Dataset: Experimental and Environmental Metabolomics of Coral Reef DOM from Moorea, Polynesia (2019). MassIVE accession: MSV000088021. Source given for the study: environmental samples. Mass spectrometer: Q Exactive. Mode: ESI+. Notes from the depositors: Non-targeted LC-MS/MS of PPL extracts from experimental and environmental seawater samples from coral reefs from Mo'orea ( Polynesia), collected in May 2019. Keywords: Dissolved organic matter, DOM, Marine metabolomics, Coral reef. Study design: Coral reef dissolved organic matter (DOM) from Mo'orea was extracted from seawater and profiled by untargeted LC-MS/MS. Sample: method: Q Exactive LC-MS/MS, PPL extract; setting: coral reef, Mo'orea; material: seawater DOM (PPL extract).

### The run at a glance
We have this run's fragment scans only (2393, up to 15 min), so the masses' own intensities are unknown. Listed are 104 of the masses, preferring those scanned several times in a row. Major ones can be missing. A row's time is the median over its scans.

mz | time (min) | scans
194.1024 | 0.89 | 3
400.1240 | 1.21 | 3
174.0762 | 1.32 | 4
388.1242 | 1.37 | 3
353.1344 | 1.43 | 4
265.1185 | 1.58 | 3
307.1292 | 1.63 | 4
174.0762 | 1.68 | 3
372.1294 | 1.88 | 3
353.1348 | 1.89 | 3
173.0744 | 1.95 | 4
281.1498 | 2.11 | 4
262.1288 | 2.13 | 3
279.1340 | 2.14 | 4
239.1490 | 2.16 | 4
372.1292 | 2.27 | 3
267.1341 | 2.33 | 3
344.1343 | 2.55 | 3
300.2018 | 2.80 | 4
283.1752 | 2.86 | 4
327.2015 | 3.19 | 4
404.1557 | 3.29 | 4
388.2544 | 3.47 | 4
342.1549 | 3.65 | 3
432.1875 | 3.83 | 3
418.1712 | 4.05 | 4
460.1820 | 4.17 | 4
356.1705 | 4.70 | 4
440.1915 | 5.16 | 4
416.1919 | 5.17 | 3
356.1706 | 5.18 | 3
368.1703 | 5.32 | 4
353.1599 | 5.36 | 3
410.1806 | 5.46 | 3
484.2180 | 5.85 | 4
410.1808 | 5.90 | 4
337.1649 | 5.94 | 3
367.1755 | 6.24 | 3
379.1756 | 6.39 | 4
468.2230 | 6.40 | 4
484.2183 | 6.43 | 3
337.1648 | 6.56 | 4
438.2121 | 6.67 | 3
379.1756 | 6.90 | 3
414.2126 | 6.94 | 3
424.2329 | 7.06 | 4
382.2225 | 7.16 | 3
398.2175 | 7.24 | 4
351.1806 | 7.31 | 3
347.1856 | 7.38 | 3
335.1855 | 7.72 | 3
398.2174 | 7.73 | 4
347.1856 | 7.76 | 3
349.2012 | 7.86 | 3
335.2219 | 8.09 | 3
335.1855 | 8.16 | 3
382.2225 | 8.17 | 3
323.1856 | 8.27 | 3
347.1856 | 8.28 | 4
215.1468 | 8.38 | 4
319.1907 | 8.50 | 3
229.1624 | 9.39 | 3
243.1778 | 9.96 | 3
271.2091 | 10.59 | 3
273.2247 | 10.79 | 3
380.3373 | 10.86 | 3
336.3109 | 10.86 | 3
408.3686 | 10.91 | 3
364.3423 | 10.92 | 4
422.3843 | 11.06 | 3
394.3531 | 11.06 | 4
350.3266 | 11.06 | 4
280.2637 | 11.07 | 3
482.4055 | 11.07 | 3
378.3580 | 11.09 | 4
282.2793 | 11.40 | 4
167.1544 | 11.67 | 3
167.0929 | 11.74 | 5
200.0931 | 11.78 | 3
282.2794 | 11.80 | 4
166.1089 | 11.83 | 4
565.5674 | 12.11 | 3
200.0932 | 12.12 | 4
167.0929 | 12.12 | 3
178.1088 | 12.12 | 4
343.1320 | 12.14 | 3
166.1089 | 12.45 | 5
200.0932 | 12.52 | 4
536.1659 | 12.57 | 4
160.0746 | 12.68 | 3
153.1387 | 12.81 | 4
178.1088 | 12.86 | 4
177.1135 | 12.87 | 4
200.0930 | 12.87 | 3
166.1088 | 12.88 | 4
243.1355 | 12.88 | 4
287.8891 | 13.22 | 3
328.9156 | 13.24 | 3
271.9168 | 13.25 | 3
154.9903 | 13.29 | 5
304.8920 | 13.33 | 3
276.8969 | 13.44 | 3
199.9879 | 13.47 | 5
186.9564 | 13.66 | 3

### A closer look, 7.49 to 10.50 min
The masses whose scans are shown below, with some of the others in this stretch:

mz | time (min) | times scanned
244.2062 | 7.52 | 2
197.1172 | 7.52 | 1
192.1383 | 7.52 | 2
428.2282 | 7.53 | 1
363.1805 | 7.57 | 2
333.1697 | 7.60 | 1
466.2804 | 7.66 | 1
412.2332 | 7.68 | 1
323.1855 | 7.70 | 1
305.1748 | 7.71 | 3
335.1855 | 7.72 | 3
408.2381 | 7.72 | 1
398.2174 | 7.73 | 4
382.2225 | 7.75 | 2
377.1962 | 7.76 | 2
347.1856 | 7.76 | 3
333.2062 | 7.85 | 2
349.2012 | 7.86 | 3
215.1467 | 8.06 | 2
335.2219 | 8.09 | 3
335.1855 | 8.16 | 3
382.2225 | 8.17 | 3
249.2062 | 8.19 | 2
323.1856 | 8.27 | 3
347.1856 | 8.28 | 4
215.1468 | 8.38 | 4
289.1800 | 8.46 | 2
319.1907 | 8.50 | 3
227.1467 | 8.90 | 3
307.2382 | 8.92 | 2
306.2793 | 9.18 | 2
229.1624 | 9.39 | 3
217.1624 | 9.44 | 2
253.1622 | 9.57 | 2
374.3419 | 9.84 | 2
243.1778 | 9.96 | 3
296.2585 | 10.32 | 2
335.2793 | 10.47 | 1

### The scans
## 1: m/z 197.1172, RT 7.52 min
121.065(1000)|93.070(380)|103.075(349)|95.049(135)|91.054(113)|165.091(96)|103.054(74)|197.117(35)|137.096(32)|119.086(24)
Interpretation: Composition C11H17O3+; not identified further.
Peak assignments: m/z 91.054 C7H7+ | m/z 93.070 C7H9+ | m/z 95.049 C6H7O+ | m/z 103.054 C8H7+ | m/z 103.075 C5H11O2+ loss of C6H6O | m/z 121.065 C8H9O+ loss of C3H8O2 | m/z 165.091 C10H13O2+ loss of CH4O | m/z 197.117 C11H17O3+ precursor

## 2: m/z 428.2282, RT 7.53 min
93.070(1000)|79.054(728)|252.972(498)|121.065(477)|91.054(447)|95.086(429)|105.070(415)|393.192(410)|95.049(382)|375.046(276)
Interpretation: Likely formula C21H30O8 ([M+NH4]+, ion C21H34NO8+).
Peak assignments: m/z 79.054 C6H7+ | m/z 91.054 C7H7+ | m/z 93.070 C7H9+ | m/z 95.049 C6H7O+ | m/z 95.086 C7H11+ | m/z 105.070 C8H9+ | m/z 121.065 C8H9O+ | m/z 393.192 C21H29O7+ loss of H2O + NH3

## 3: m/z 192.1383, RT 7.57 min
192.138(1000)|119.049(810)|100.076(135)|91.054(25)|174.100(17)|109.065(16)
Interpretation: C12H17NO, seen as [M+H]+; assigned to DEET, CCN(CC)C(=O)c1cccc(C)c1. Likely class: Benzene and substituted derivatives.
Possible structures for C12H17NO [M+H]+ (probability): DEET, CCN(CC)C(=O)c1cccc(C)c1 (0.94) | something else (0.06)
Peak assignments: m/z 100.076 C5H10NO+ loss of C7H8 | m/z 119.049 C8H7O+ loss of C4H11N | m/z 192.138 C12H18NO+ precursor

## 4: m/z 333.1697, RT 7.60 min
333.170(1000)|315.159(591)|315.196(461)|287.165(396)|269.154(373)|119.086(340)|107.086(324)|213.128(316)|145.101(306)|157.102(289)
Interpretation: Composition C19H25O5+; not identified further.
Peak assignments: m/z 107.086 C8H11+ | m/z 119.086 C9H11+ | m/z 145.101 C11H13+ | m/z 157.102 C12H13+ | m/z 213.128 C15H17O+ | m/z 269.154 C18H21O2+ loss of CH2O2 + H2O | m/z 287.165 C18H23O3+ loss of CH2O2 | m/z 315.159 C19H23O4+ loss of H2O | m/z 333.170 C19H25O5+ precursor

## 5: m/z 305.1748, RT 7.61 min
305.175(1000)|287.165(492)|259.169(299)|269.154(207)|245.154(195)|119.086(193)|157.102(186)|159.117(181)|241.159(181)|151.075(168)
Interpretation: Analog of parthenolide (C=C1C(=O)OC2C1CCC(C)=CCCC1(C)OC21); mass difference +56.0262, +C3H4O. Formula C18H24O4, [M+H]+. The scaffold is a hypothesis.
Peak assignments: m/z 119.086 C9H11+ | m/z 151.075 C9H11O2+ | m/z 157.102 C12H13+ | m/z 159.117 C12H15+ | m/z 241.159 C17H21O+ loss of CH2O2 + H2O | m/z 245.154 C16H21O2+ loss of C2H4O2 | m/z 259.169 C17H23O2+ loss of CH2O2 | m/z 269.154 C18H21O2+ loss of 2 H2O | m/z 287.165 C18H23O3+ loss of H2O | m/z 305.175 C18H25O4+ precursor

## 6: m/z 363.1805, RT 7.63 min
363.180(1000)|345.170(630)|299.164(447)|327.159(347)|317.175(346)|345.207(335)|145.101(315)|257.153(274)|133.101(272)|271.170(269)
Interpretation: Composition C20H27O6+; not identified further.
Peak assignments: m/z 133.101 C10H13+ | m/z 145.101 C11H13+ | m/z 257.153 C17H21O2+ | m/z 271.170 C18H23O2+ loss of C2H4O4 | m/z 299.164 C19H23O3+ loss of CH2O2 + H2O | m/z 317.175 C19H25O4+ loss of CH2O2 | m/z 327.159 C20H23O4+ loss of 2 H2O | m/z 345.170 C20H25O5+ loss of H2O | m/z 363.180 C20H27O6+ precursor

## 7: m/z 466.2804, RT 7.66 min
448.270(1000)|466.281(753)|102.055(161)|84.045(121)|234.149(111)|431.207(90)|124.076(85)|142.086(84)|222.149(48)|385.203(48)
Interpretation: Composition C25H40NO7+; not identified further.
Peak assignments: m/z 84.045 C4H6NO+ | m/z 102.055 C4H8NO2+ | m/z 124.076 C7H10NO+ | m/z 142.086 C7H12NO2+ | m/z 222.149 C13H20NO2+ | m/z 234.149 C14H20NO2+ | m/z 448.270 C25H38NO6+ loss of H2O | m/z 466.281 C25H40NO7+ precursor

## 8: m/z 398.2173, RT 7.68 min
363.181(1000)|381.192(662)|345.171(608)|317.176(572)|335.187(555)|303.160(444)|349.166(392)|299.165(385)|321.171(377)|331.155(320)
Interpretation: Likely formula C20H28O7 ([M+NH4]+, ion C20H32NO7+).
Peak assignments: m/z 299.165 C19H23O3+ | m/z 331.155 C19H23O5+ | m/z 345.171 C20H25O5+ loss of 2 H2O + NH3 | m/z 363.181 C20H27O6+ loss of H2O + NH3

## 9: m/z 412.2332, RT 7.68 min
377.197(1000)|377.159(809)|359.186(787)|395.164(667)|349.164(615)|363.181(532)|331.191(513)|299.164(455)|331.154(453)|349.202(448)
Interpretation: Likely formula C21H30O7 ([M+NH4]+, ion C21H34NO7+).
Peak assignments: m/z 299.164 C19H23O3+ | m/z 331.154 C19H23O5+ | m/z 331.191 C20H27O4+ | m/z 349.164 C19H25O6+ | m/z 349.202 C20H29O5+ loss of CH5NO2 | m/z 359.186 C21H27O5+ loss of 2 H2O + NH3 | m/z 363.181 C20H27O6+ | m/z 377.197 C21H29O6+ loss of H2O + NH3

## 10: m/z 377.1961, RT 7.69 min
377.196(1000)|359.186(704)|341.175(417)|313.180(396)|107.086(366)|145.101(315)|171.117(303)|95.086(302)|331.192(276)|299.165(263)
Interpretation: Appears at about the same time as scan 9, and the two masses fit one molecule, C21H30O7, as [M+NH4]+ there and [M+H-H2O]+ here. That would make the ion C21H29O6+.
Peak assignments: m/z 95.086 C7H11+ | m/z 107.086 C8H11+ | m/z 145.101 C11H13+ | m/z 171.117 C13H15+ | m/z 299.165 C19H23O3+ loss of C2H6O3 | m/z 313.180 C20H25O3+ loss of CH2O2 + H2O | m/z 331.192 C20H27O4+ loss of CH2O2 | m/z 341.175 C21H25O4+ loss of 2 H2O | m/z 359.186 C21H27O5+ loss of H2O | m/z 377.196 C21H29O6+ precursor

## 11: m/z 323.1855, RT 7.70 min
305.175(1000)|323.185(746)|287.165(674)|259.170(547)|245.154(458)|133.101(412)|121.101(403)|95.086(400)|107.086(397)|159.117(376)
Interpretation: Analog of Verrucarol (CC1=CC2OC3CC(O)C(C)(C2(CO)CC1)C31CO1); mass difference +56.0262, +C3H4O. Ion C18H27O5+, neutral C18H26O5. The formula is firmer than the structure.
Peak assignments: m/z 95.086 C7H11+ | m/z 107.086 C8H11+ | m/z 121.101 C9H13+ | m/z 133.101 C10H13+ | m/z 159.117 C12H15+ | m/z 245.154 C16H21O2+ loss of C2H6O3 | m/z 259.170 C17H23O2+ loss of CH2O2 + H2O | m/z 287.165 C18H23O3+ loss of 2 H2O | m/z 305.175 C18H25O4+ loss of H2O | m/z 323.185 C18H27O5+ precursor

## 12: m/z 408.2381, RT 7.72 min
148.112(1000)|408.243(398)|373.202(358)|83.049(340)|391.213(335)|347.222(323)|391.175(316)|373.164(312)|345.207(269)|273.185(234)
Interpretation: Composition C22H34NO6+; not identified further.
Peak assignments: m/z 83.049 C5H7O+ | m/z 273.185 C18H25O2+ | m/z 345.207 C21H29O4+ loss of CH5NO2 | m/z 347.222 C21H31O4+ loss of CH3NO2 | m/z 391.213 C22H31O6+ loss of NH3 | m/z 408.243 C22H34NO6+ precursor

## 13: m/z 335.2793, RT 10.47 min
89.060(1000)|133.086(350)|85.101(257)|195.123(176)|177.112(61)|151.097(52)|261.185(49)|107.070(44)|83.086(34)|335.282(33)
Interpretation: Composition C18H39O5+; not identified further. Likely class: Organooxygen compounds.
Peak assignments: m/z 85.101 C6H13+ | m/z 107.070 C4H11O3+ | m/z 151.097 C6H15O4+ | m/z 195.123 C8H19O5+ | m/z 335.282 C18H39O5+ precursor

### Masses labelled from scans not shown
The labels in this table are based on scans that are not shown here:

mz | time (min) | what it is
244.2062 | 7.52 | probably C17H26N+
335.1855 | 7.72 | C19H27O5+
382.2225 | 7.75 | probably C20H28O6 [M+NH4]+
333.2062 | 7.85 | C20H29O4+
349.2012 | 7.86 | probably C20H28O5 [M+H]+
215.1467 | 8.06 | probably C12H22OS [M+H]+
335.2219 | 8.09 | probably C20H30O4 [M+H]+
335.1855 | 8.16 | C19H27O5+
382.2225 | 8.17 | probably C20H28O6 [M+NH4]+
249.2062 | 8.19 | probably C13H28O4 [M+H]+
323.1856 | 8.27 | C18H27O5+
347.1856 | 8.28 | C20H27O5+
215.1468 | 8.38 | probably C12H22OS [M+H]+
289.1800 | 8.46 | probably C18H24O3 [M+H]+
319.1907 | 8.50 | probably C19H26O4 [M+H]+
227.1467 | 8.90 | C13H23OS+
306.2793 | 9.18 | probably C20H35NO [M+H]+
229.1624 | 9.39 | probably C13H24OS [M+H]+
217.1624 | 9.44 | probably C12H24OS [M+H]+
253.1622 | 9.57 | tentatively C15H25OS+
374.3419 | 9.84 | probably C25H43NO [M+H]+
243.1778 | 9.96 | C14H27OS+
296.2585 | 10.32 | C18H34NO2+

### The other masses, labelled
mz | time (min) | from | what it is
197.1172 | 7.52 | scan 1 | C11H17O3+
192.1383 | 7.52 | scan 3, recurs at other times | DEET, C12H17NO [M+H]+ (perhaps background, or a peak's tail)
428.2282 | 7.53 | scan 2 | probably C21H30O8 [M+NH4]+
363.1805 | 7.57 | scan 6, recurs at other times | C20H27O6+ (perhaps background, or a peak's tail)
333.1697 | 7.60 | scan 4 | C19H25O5+
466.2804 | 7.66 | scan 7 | C25H40NO7+
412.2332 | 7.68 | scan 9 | probably C21H30O7 [M+NH4]+
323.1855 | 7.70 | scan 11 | C18H27O5+
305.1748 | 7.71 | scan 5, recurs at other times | probably C18H24O4 [M+H]+ (perhaps background, or a peak's tail)
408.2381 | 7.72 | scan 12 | C22H34NO6+
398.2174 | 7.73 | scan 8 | probably C20H28O7 [M+NH4]+
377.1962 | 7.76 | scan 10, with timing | probably [M+H-H2O]+ of the molecule that gives 412.2332 (C21H30O7)
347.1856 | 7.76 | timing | probably [M+H-H2O]+ of the molecule that gives 382.2225 (C20H28O6)
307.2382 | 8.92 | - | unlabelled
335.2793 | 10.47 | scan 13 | C18H39O5+

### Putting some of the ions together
- At 7.68 min, 2 masses probably come from one molecule, C21H30O7: 412.2332 [M+NH4]+ and 377.1962 [M+H-H2O]+.
- At 7.75 min, 2 masses probably come from one molecule, C20H28O6: 382.2225 [M+NH4]+ and 347.1856 [M+H-H2O]+.